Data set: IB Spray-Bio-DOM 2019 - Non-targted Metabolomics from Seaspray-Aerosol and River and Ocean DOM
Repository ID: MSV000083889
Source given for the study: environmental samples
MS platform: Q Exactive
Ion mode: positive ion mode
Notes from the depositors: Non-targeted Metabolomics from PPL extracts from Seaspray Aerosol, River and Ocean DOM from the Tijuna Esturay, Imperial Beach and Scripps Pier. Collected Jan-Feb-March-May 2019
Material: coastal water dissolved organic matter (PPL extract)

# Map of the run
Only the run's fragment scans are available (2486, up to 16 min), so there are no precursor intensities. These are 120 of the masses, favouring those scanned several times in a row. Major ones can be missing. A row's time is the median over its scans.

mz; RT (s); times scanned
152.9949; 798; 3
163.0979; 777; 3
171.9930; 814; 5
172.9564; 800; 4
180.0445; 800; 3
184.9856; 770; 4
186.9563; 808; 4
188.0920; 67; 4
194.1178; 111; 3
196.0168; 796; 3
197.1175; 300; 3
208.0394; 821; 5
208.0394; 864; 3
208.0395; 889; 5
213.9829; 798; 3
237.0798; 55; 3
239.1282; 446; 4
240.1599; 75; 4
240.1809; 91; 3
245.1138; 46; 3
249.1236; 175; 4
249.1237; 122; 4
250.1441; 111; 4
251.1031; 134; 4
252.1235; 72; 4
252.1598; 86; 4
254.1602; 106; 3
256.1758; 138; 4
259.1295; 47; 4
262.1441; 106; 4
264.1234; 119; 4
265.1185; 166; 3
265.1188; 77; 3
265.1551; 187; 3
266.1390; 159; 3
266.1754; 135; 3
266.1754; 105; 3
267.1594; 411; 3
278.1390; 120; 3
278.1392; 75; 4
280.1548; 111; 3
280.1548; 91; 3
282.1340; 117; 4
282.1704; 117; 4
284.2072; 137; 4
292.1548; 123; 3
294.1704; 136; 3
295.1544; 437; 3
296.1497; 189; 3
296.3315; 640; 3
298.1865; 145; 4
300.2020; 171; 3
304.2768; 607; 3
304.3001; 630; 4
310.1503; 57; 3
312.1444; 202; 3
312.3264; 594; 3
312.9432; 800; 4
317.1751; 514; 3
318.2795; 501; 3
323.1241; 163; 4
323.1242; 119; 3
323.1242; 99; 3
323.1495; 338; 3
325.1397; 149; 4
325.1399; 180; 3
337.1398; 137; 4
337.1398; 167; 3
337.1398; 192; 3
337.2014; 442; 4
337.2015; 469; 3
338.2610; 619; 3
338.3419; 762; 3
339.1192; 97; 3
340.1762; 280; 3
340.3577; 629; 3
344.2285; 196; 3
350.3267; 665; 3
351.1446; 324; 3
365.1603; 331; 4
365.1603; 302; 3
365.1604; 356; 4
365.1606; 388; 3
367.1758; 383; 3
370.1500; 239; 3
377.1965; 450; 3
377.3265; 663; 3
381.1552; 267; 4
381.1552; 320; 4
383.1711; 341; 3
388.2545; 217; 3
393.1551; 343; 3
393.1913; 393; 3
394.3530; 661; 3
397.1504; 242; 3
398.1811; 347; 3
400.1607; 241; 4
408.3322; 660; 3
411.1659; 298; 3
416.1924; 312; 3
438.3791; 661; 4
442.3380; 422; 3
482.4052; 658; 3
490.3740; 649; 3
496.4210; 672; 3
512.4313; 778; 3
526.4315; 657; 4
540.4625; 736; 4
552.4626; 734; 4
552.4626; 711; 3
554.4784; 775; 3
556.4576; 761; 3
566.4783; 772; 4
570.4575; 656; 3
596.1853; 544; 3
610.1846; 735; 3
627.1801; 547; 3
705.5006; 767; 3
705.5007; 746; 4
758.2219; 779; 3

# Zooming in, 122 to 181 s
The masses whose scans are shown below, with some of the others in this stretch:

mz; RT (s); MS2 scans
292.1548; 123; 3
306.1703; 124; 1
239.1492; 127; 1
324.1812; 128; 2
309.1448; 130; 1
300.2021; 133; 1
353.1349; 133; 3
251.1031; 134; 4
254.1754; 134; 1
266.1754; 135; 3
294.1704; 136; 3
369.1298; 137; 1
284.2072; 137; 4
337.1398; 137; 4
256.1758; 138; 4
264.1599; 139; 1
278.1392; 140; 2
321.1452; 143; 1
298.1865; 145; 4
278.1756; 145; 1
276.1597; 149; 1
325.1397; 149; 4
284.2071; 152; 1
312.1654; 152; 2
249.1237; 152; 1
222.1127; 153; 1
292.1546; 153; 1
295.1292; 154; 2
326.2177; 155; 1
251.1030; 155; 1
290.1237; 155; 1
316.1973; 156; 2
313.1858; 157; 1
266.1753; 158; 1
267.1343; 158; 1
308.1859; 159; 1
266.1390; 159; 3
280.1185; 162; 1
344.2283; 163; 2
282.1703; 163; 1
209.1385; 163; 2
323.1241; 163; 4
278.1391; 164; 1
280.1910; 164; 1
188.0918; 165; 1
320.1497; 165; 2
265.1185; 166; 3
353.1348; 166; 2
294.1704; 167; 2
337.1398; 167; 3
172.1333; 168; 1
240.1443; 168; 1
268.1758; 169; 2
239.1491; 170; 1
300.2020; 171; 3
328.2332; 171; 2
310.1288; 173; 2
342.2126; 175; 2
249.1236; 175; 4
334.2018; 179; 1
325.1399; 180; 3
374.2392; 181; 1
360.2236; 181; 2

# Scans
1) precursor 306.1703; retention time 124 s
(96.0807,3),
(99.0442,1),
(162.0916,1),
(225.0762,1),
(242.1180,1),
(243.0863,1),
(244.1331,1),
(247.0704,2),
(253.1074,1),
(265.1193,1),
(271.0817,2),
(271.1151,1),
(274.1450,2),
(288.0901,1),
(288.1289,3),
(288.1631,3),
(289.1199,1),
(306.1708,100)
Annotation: Ion formula C17H24NO4+; adduct and structure open. (p = 0.95).
Assigned peaks: 96.0807 C6H10N+; 99.0442 C5H7O2+; 162.0916 C10H12NO+; 242.1180 C15H16NO2+; 244.1331 C15H18NO2+; 274.1450 C16H20NO3+; 306.1708 C17H24NO4+ (precursor)

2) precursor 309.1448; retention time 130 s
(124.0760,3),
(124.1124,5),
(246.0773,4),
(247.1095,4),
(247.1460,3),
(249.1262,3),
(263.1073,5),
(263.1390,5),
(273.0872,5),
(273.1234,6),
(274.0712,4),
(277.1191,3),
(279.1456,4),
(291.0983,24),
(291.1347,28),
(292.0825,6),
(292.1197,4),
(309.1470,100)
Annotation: Mass differences fit H2O to 291.1347, 2 H2O to 273.1234, CH2O2 to 263.1390. Low-mass fragments fit 124.1124 C8H14N+, 124.0760 C7H10NO+.

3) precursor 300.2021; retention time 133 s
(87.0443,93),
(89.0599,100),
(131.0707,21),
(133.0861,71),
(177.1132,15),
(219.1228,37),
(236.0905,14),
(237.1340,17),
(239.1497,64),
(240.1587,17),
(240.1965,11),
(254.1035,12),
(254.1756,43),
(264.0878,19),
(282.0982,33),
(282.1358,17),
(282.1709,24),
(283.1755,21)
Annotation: Tentatively Hexaethylene glycol, OCCOCCOCCOCCOCCOCCO (C12H26O7, [M+NH4]+). (p = 0.62). Likely class: Organooxygen compounds.
Structure candidates for C12H26O7 [M+NH4]+, most likely first: Hexaethylene glycol, OCCOCCOCCOCCOCCOCCO 0.62; none of these 0.38
Assigned peaks: 87.0443 C4H7O2+; 89.0599 C4H9O2+; 131.0707 C6H11O3+; 133.0861 C6H13O3+; 219.1228 C10H19O5+; 237.1340 C10H21O6+; 239.1497 C10H23O6+; 283.1755 C12H27O7+

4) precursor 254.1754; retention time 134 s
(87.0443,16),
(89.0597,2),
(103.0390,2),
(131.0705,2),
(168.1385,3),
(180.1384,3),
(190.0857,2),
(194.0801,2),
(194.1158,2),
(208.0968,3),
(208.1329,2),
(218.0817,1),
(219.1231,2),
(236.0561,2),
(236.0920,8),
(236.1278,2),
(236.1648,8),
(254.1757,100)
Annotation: Best ion formula, uncertain: C14H24NO3+. (p = 0.75).
Assigned peaks: 87.0443 C4H7O2+; 103.0390 C4H7O3+; 131.0705 C6H11O3+; 168.1385 C10H18NO+; 180.1384 C11H18NO+; 208.1329 C12H18NO2+; 236.1648 C14H22NO2+; 254.1757 C14H24NO3+ (precursor)

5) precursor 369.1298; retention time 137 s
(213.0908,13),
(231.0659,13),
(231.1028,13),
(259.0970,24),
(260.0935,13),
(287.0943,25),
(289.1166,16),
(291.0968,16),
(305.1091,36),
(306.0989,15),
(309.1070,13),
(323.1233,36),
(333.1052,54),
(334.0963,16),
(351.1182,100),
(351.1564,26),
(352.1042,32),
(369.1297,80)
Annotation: Ion formula C16H21N2O8+; adduct and structure open. A better scan would help confirm this. (p = 0.92).
Assigned peaks: 213.0908 C14H13O2+; 231.0659 C13H11O4+; 231.1028 C14H15O3+; 259.0970 C15H15O4+; 289.1166 C12H19NO7+•; 291.0968 C14H15N2O5+; 306.0989 C15H16NO6+; 323.1233 C15H19N2O6+; 351.1182 C16H19N2O7+; 352.1042 C16H18NO8+; 369.1297 C16H21N2O8+ (precursor)

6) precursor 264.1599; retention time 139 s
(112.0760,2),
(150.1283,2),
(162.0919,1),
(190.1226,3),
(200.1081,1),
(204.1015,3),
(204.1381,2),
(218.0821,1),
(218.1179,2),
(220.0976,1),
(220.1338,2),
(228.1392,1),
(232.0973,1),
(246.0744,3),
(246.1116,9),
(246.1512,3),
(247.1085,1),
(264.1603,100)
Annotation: Best ion formula, uncertain: C15H22NO3+. (p = 0.87).
Assigned peaks: 112.0760 C6H10NO+; 150.1283 C10H16N+; 162.0919 C10H12NO+; 190.1226 C12H16NO+; 200.1081 C13H14NO+; 204.1015 C12H14NO2+; 204.1381 C13H18NO+; 218.1179 C13H16NO2+; 220.0976 C12H14NO3+; 220.1338 C13H18NO2+; 228.1392 C15H18NO+; 264.1603 C15H22NO3+ (precursor)

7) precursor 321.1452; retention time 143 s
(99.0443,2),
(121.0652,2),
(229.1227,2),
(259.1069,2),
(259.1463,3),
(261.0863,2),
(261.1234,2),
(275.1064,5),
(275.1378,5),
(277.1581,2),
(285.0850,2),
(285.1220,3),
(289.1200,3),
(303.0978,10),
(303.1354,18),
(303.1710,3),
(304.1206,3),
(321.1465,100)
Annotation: Best ion formula, uncertain: C16H21N2O5+. A better scan would help confirm this.

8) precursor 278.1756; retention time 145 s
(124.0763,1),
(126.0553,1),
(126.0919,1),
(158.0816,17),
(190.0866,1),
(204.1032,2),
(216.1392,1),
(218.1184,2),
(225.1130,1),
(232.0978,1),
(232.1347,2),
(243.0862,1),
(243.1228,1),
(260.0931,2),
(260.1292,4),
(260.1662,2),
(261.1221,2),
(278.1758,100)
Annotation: Ion formula C16H24NO3+; adduct and structure open. (p = 0.97).
Assigned peaks: 124.0763 C7H10NO+; 126.0553 C6H8NO2+; 126.0919 C7H12NO+; 158.0816 C7H12NO3+; 190.0866 C11H12NO2+; 216.1392 C14H18NO+; 218.1184 C13H16NO2+; 278.1758 C16H24NO3+ (precursor)

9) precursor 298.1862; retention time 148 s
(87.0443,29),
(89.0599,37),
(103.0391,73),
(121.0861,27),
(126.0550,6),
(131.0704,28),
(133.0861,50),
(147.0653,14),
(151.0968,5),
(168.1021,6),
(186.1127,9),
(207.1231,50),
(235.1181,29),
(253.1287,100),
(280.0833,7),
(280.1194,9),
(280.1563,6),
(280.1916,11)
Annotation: C12H28NO7+; most likely C12H24O7 as [M+NH4]+. No structure assigned. (p = 0.80).
Structure candidates for C12H24O7 [M+NH4]+, most likely first: CCOC(=O)COCCOCCOCCOCCO 0.26; none of these 0.74
Assigned peaks: 87.0443 C4H7O2+; 89.0599 C4H9O2+; 103.0391 C4H7O3+; 121.0861 C5H13O3+; 131.0704 C6H11O3+; 133.0861 C6H13O3+; 147.0653 C6H11O4+; 151.0968 C6H15O4+; 168.1021 C9H14NO2+; 186.1127 C9H16NO3+; 207.1231 C9H19O5+; 235.1181 C10H19O6+; 253.1287 C10H21O7+

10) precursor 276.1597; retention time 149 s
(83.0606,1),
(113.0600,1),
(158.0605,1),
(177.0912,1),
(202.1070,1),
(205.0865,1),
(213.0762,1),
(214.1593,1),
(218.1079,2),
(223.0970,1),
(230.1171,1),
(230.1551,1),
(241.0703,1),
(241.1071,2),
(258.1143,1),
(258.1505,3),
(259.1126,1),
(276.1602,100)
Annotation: Ion formula C16H22NO3+; adduct and structure open. (p = 1.00).
Assigned peaks: 113.0600 C6H9O2+; 158.0605 C10H8NO+; 177.0912 C11H13O2+; 205.0865 C12H13O3+; 214.1593 C15H20N+; 230.1171 C14H16NO2+; 230.1551 C15H20NO+; 276.1602 C16H22NO3+ (precursor)

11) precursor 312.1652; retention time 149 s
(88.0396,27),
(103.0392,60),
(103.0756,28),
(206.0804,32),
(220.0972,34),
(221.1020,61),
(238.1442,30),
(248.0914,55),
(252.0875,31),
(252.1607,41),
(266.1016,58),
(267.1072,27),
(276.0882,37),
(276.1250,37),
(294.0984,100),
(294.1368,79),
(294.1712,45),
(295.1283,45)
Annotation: Ion formula C12H26NO8+; adduct and structure open. A better scan would help confirm this.

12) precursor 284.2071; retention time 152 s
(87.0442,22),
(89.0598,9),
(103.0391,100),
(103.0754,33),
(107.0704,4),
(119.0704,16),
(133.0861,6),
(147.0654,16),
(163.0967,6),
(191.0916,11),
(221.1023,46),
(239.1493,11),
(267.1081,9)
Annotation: Best ion formula, uncertain: C12H30NO6+. (p = 0.59).
Assigned peaks: 87.0442 C4H7O2+; 89.0598 C4H9O2+; 103.0391 C4H7O3+; 103.0754 C5H11O2+; 107.0704 C4H11O3+; 119.0704 C5H11O3+; 133.0861 C6H13O3+; 147.0654 C6H11O4+; 239.1493 C10H23O6+

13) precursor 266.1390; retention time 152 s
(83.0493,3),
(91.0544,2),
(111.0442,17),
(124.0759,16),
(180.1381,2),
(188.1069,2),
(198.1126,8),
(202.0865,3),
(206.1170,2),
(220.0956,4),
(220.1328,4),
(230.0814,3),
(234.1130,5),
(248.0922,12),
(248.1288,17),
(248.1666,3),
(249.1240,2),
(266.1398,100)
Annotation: Ion formula C14H20NO4+; adduct and structure open. (p = 0.99).
Assigned peaks: 83.0493 C5H7O+; 91.0544 C7H7+; 111.0442 C6H7O2+; 124.0759 C7H10NO+; 180.1381 C11H18NO+; 188.1069 C12H14NO+; 198.1126 C10H16NO3+; 202.0865 C12H12NO2+; 206.1170 C12H16NO2+; 220.1328 C13H18NO2+; 234.1130 C13H16NO3+; 248.1288 C14H18NO3+; 266.1398 C14H20NO4+ (precursor)

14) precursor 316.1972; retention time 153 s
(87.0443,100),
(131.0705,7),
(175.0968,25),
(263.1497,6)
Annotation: Best ion formula, uncertain: C12H30NO8+. (p = 0.66).
Assigned peaks: 87.0443 C4H7O2+; 131.0705 C6H11O3+; 263.1497 C12H23O6+

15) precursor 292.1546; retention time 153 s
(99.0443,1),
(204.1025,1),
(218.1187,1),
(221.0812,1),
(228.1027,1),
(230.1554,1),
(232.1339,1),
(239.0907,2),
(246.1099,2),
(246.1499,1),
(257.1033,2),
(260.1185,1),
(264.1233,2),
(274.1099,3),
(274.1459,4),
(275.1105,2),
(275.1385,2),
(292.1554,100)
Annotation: C16H22NO4+; most likely C16H21NO4 as [M+H]+. No structure assigned. (p = 0.75).
Structure candidates for C16H21NO4 [M+H]+, most likely first: 4-cyano-4-(3,4-dimethoxyphenyl)-5-methylhexanoic acid, COc1ccc(C(C#N)(CCC(=O)O)C(C)C)cc1OC 0.37; CCN(CC)c1ccc2c(c1)OC(=O)C(CC(=O)O)C2C 0.10; none of these 0.53
Assigned peaks: 99.0443 C5H7O2+; 204.1025 C12H14NO2+; 218.1187 C13H16NO2+; 221.0812 C12H13O4+; 228.1027 C14H14NO2+; 232.1339 C14H18NO2+; 246.1499 C15H20NO2+; 264.1233 C14H18NO4+; 292.1554 C16H22NO4+ (precursor)

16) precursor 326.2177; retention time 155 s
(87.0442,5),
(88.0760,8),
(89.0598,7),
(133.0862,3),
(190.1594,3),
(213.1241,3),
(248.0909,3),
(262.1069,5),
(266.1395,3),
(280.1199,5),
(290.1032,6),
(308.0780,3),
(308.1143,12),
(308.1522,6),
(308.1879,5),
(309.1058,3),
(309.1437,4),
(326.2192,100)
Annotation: Ion formula C14H32NO7+; adduct and structure open. A better scan would help confirm this.

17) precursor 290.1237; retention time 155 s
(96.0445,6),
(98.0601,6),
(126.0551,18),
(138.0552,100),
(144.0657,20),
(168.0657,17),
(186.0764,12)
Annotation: Ion formula C12H20NO7+; adduct and structure open. (p = 1.00).
Assigned peaks: 96.0445 C5H6NO+; 98.0601 C5H8NO+; 126.0551 C6H8NO2+; 138.0552 C7H8NO2+; 144.0657 C6H10NO3+; 168.0657 C8H10NO3+; 186.0764 C8H12NO4+

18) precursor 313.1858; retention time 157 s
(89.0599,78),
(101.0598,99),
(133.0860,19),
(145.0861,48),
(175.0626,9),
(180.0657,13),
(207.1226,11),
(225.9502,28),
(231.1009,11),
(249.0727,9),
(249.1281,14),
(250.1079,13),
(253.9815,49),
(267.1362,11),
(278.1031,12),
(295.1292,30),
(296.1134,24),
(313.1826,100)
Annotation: Low-mass fragments fit 133.0860 C6H13O3+, 101.0598 C5H9O2+, 89.0599 C4H9O2+. Commonly read as 133.0860 (polyethylene glycol unit), 89.0599 (polyethylene glycol unit), though other structures fit.

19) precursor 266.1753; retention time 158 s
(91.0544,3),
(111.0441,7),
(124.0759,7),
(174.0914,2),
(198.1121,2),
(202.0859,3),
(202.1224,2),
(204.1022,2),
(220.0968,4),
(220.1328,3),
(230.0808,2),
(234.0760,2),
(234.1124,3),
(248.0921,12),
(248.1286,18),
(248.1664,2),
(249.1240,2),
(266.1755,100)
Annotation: Best ion formula, uncertain: C15H24NO3+.

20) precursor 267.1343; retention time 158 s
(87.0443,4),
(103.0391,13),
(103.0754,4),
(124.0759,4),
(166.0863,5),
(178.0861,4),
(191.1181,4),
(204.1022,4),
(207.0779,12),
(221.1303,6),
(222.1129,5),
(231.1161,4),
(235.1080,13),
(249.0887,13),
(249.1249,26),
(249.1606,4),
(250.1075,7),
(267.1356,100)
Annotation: C13H19N2O4+; most likely C13H18N2O4 as [M+H]+. No structure assigned. (p = 0.73).
Assigned peaks: 87.0443 C4H7O2+; 103.0391 C4H7O3+; 103.0754 C5H11O2+; 124.0759 C7H10NO+; 166.0863 C9H12NO2+; 178.0861 C10H12NO2+; 191.1181 C11H15N2O+; 204.1022 C12H14NO2+; 222.1129 C12H16NO3+; 235.1080 C12H15N2O3+; 250.1075 C13H16NO4+; 267.1356 C13H19N2O4+ (precursor)

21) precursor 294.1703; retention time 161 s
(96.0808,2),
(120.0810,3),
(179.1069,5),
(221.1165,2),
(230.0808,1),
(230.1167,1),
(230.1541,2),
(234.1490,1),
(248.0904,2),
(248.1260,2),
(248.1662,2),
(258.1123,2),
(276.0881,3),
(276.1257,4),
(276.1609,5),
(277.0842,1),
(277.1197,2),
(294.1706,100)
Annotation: Ion formula C16H24NO4+; adduct and structure open. (p = 1.00).
Assigned peaks: 96.0808 C6H10N+; 120.0810 C8H10N+; 179.1069 C11H15O2+; 230.1541 C15H20NO+; 234.1490 C14H20NO2+; 276.1609 C16H22NO3+; 294.1706 C16H24NO4+ (precursor)

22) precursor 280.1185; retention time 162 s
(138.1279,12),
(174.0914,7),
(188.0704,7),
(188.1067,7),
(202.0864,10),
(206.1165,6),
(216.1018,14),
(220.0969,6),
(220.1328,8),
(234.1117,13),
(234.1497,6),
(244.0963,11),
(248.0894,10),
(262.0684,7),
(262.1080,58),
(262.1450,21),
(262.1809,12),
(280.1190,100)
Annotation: Ion formula C14H18NO5+; adduct and structure open. (p = 1.00).
Assigned peaks: 174.0914 C11H12NO+; 188.0704 C11H10NO2+; 188.1067 C12H14NO+; 202.0864 C12H12NO2+; 216.1018 C13H14NO2+; 220.0969 C12H14NO3+; 244.0963 C14H14NO3+; 262.1080 C14H16NO4+; 280.1190 C14H18NO5+ (precursor)

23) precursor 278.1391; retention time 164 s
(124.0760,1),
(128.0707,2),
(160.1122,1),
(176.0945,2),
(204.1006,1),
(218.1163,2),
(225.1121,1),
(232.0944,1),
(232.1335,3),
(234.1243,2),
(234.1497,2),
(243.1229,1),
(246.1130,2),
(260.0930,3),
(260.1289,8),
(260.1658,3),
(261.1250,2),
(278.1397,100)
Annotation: Ion formula C15H20NO4+; adduct and structure open. (p = 0.98).
Assigned peaks: 124.0760 C7H10NO+; 128.0707 C6H10NO2+; 160.1122 C11H14N+; 225.1121 C12H17O4+; 232.1335 C14H18NO2+; 234.1497 C14H20NO2+; 246.1130 C14H16NO3+; 260.1289 C15H18NO3+; 278.1397 C15H20NO4+ (precursor)

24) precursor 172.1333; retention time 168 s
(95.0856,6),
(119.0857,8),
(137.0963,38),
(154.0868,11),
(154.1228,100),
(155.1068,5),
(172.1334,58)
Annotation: Level 2: gabapentin | C9H17NO2 | [M+H]+ | NCC1(CC(=O)O)CCCCC1.
Assigned peaks: 95.0856 C7H11+; 119.0857 C9H11+; 137.0963 C9H13O+; 154.1228 C9H16NO+; 155.1068 C9H15O2+; 172.1334 C9H18NO2+ (precursor)

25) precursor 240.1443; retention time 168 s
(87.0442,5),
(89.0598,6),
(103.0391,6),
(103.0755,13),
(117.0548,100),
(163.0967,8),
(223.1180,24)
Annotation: Ion formula C9H22NO6+; adduct and structure open. (p = 1.00). Likely class: Carboxylic acids and derivatives.
Assigned peaks: 87.0442 C4H7O2+; 89.0598 C4H9O2+; 103.0391 C4H7O3+; 103.0755 C5H11O2+; 117.0548 C5H9O3+; 163.0967 C7H15O4+; 223.1180 C9H19O6+

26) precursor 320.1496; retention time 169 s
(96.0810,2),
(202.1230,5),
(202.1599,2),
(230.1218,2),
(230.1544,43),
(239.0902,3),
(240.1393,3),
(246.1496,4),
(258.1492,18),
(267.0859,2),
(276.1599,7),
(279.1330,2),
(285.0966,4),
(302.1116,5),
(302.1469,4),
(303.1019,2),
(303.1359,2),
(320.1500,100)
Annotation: C17H22NO5+; most likely C17H21NO5 as [M+H]+. No structure assigned. (p = 0.87).
Assigned peaks: 96.0810 C6H10N+; 202.1230 C13H16NO+; 202.1599 C14H20N+; 230.1544 C15H20NO+; 240.1393 C16H18NO+; 246.1496 C15H20NO2+; 258.1492 C16H20NO2+; 276.1599 C16H22NO3+; 320.1500 C17H22NO5+ (precursor)

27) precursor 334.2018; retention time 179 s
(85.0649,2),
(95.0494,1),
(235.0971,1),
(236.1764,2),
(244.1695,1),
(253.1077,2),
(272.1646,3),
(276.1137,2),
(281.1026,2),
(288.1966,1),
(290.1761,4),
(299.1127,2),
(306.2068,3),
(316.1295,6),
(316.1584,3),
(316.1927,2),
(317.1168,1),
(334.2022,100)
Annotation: C19H28NO4+; most likely C19H27NO4 as [M+H]+. No structure assigned. (p = 0.78).
Assigned peaks: 85.0649 C5H9O+; 95.0494 C6H7O+; 235.0971 C13H15O4+; 236.1764 C15H24O2+•; 244.1695 C16H22NO+; 272.1646 C17H22NO2+; 288.1966 C18H26NO2+; 290.1761 C17H24NO3+; 306.2068 C18H28NO3+; 334.2022 C19H28NO4+ (precursor)

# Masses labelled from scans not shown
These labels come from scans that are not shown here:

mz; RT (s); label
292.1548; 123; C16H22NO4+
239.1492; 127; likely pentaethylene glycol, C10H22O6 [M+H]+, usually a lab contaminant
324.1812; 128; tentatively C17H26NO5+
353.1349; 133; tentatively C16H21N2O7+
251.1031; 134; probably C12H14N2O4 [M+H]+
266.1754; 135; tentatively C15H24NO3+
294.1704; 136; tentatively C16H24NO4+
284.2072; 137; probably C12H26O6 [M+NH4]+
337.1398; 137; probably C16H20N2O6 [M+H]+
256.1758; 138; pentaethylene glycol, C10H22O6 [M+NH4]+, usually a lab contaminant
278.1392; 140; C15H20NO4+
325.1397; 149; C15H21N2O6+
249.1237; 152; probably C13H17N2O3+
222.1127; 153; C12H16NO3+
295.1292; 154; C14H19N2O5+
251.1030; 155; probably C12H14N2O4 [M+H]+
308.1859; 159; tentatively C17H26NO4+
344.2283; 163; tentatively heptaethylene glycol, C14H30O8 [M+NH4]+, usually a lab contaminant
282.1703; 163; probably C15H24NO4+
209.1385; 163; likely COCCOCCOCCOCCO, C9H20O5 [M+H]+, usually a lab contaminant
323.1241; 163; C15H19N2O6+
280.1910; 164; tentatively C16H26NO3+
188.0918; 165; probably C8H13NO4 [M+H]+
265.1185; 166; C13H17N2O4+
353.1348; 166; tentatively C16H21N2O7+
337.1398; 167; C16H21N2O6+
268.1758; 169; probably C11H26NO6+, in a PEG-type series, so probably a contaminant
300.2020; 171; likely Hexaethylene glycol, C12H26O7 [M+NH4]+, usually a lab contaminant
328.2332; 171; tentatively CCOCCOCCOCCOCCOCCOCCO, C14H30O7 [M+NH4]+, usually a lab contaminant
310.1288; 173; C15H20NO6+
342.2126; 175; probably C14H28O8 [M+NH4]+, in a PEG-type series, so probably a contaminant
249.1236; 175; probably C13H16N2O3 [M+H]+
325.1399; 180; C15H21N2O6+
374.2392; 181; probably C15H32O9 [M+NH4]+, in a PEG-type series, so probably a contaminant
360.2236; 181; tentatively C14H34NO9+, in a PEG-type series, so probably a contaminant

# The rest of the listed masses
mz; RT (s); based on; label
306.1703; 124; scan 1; C17H24NO4+
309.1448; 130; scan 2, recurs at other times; unknown (perhaps background, or a peak's tail)
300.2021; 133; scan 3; tentatively Hexaethylene glycol, C12H26O7 [M+NH4]+, usually a lab contaminant
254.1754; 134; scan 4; tentatively C14H24NO3+
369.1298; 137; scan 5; probably C16H21N2O8+
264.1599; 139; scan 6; tentatively C15H22NO3+
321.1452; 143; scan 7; tentatively C16H21N2O5+
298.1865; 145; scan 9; probably C12H24O7 [M+NH4]+, in a PEG-type series, so probably a contaminant
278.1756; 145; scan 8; C16H24NO3+
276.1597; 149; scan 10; C16H22NO3+
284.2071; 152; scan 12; tentatively C12H30NO6+, in a PEG-type series, so probably a contaminant
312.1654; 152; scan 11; probably C12H26NO8+
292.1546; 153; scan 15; probably C16H21NO4 [M+H]+
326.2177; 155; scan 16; probably C14H32NO7+
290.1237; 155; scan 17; C12H20NO7+
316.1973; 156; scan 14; tentatively C12H30NO8+, in a PEG-type series, so probably a contaminant
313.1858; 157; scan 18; unknown
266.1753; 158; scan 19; tentatively C15H24NO3+
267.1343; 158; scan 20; probably C13H18N2O4 [M+H]+
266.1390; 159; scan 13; C14H20NO4+
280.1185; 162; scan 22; C14H18NO5+
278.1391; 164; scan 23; C15H20NO4+
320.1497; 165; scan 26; probably C17H21NO5 [M+H]+
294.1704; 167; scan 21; C16H24NO4+
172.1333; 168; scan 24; putatively gabapentin, C9H17NO2 [M+H]+
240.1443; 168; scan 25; C9H22NO6+, in a PEG-type series, so probably a contaminant
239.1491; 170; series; likely an ethoxylated polymer, in a series with steps of C2H4O
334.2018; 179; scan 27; probably C19H27NO4 [M+H]+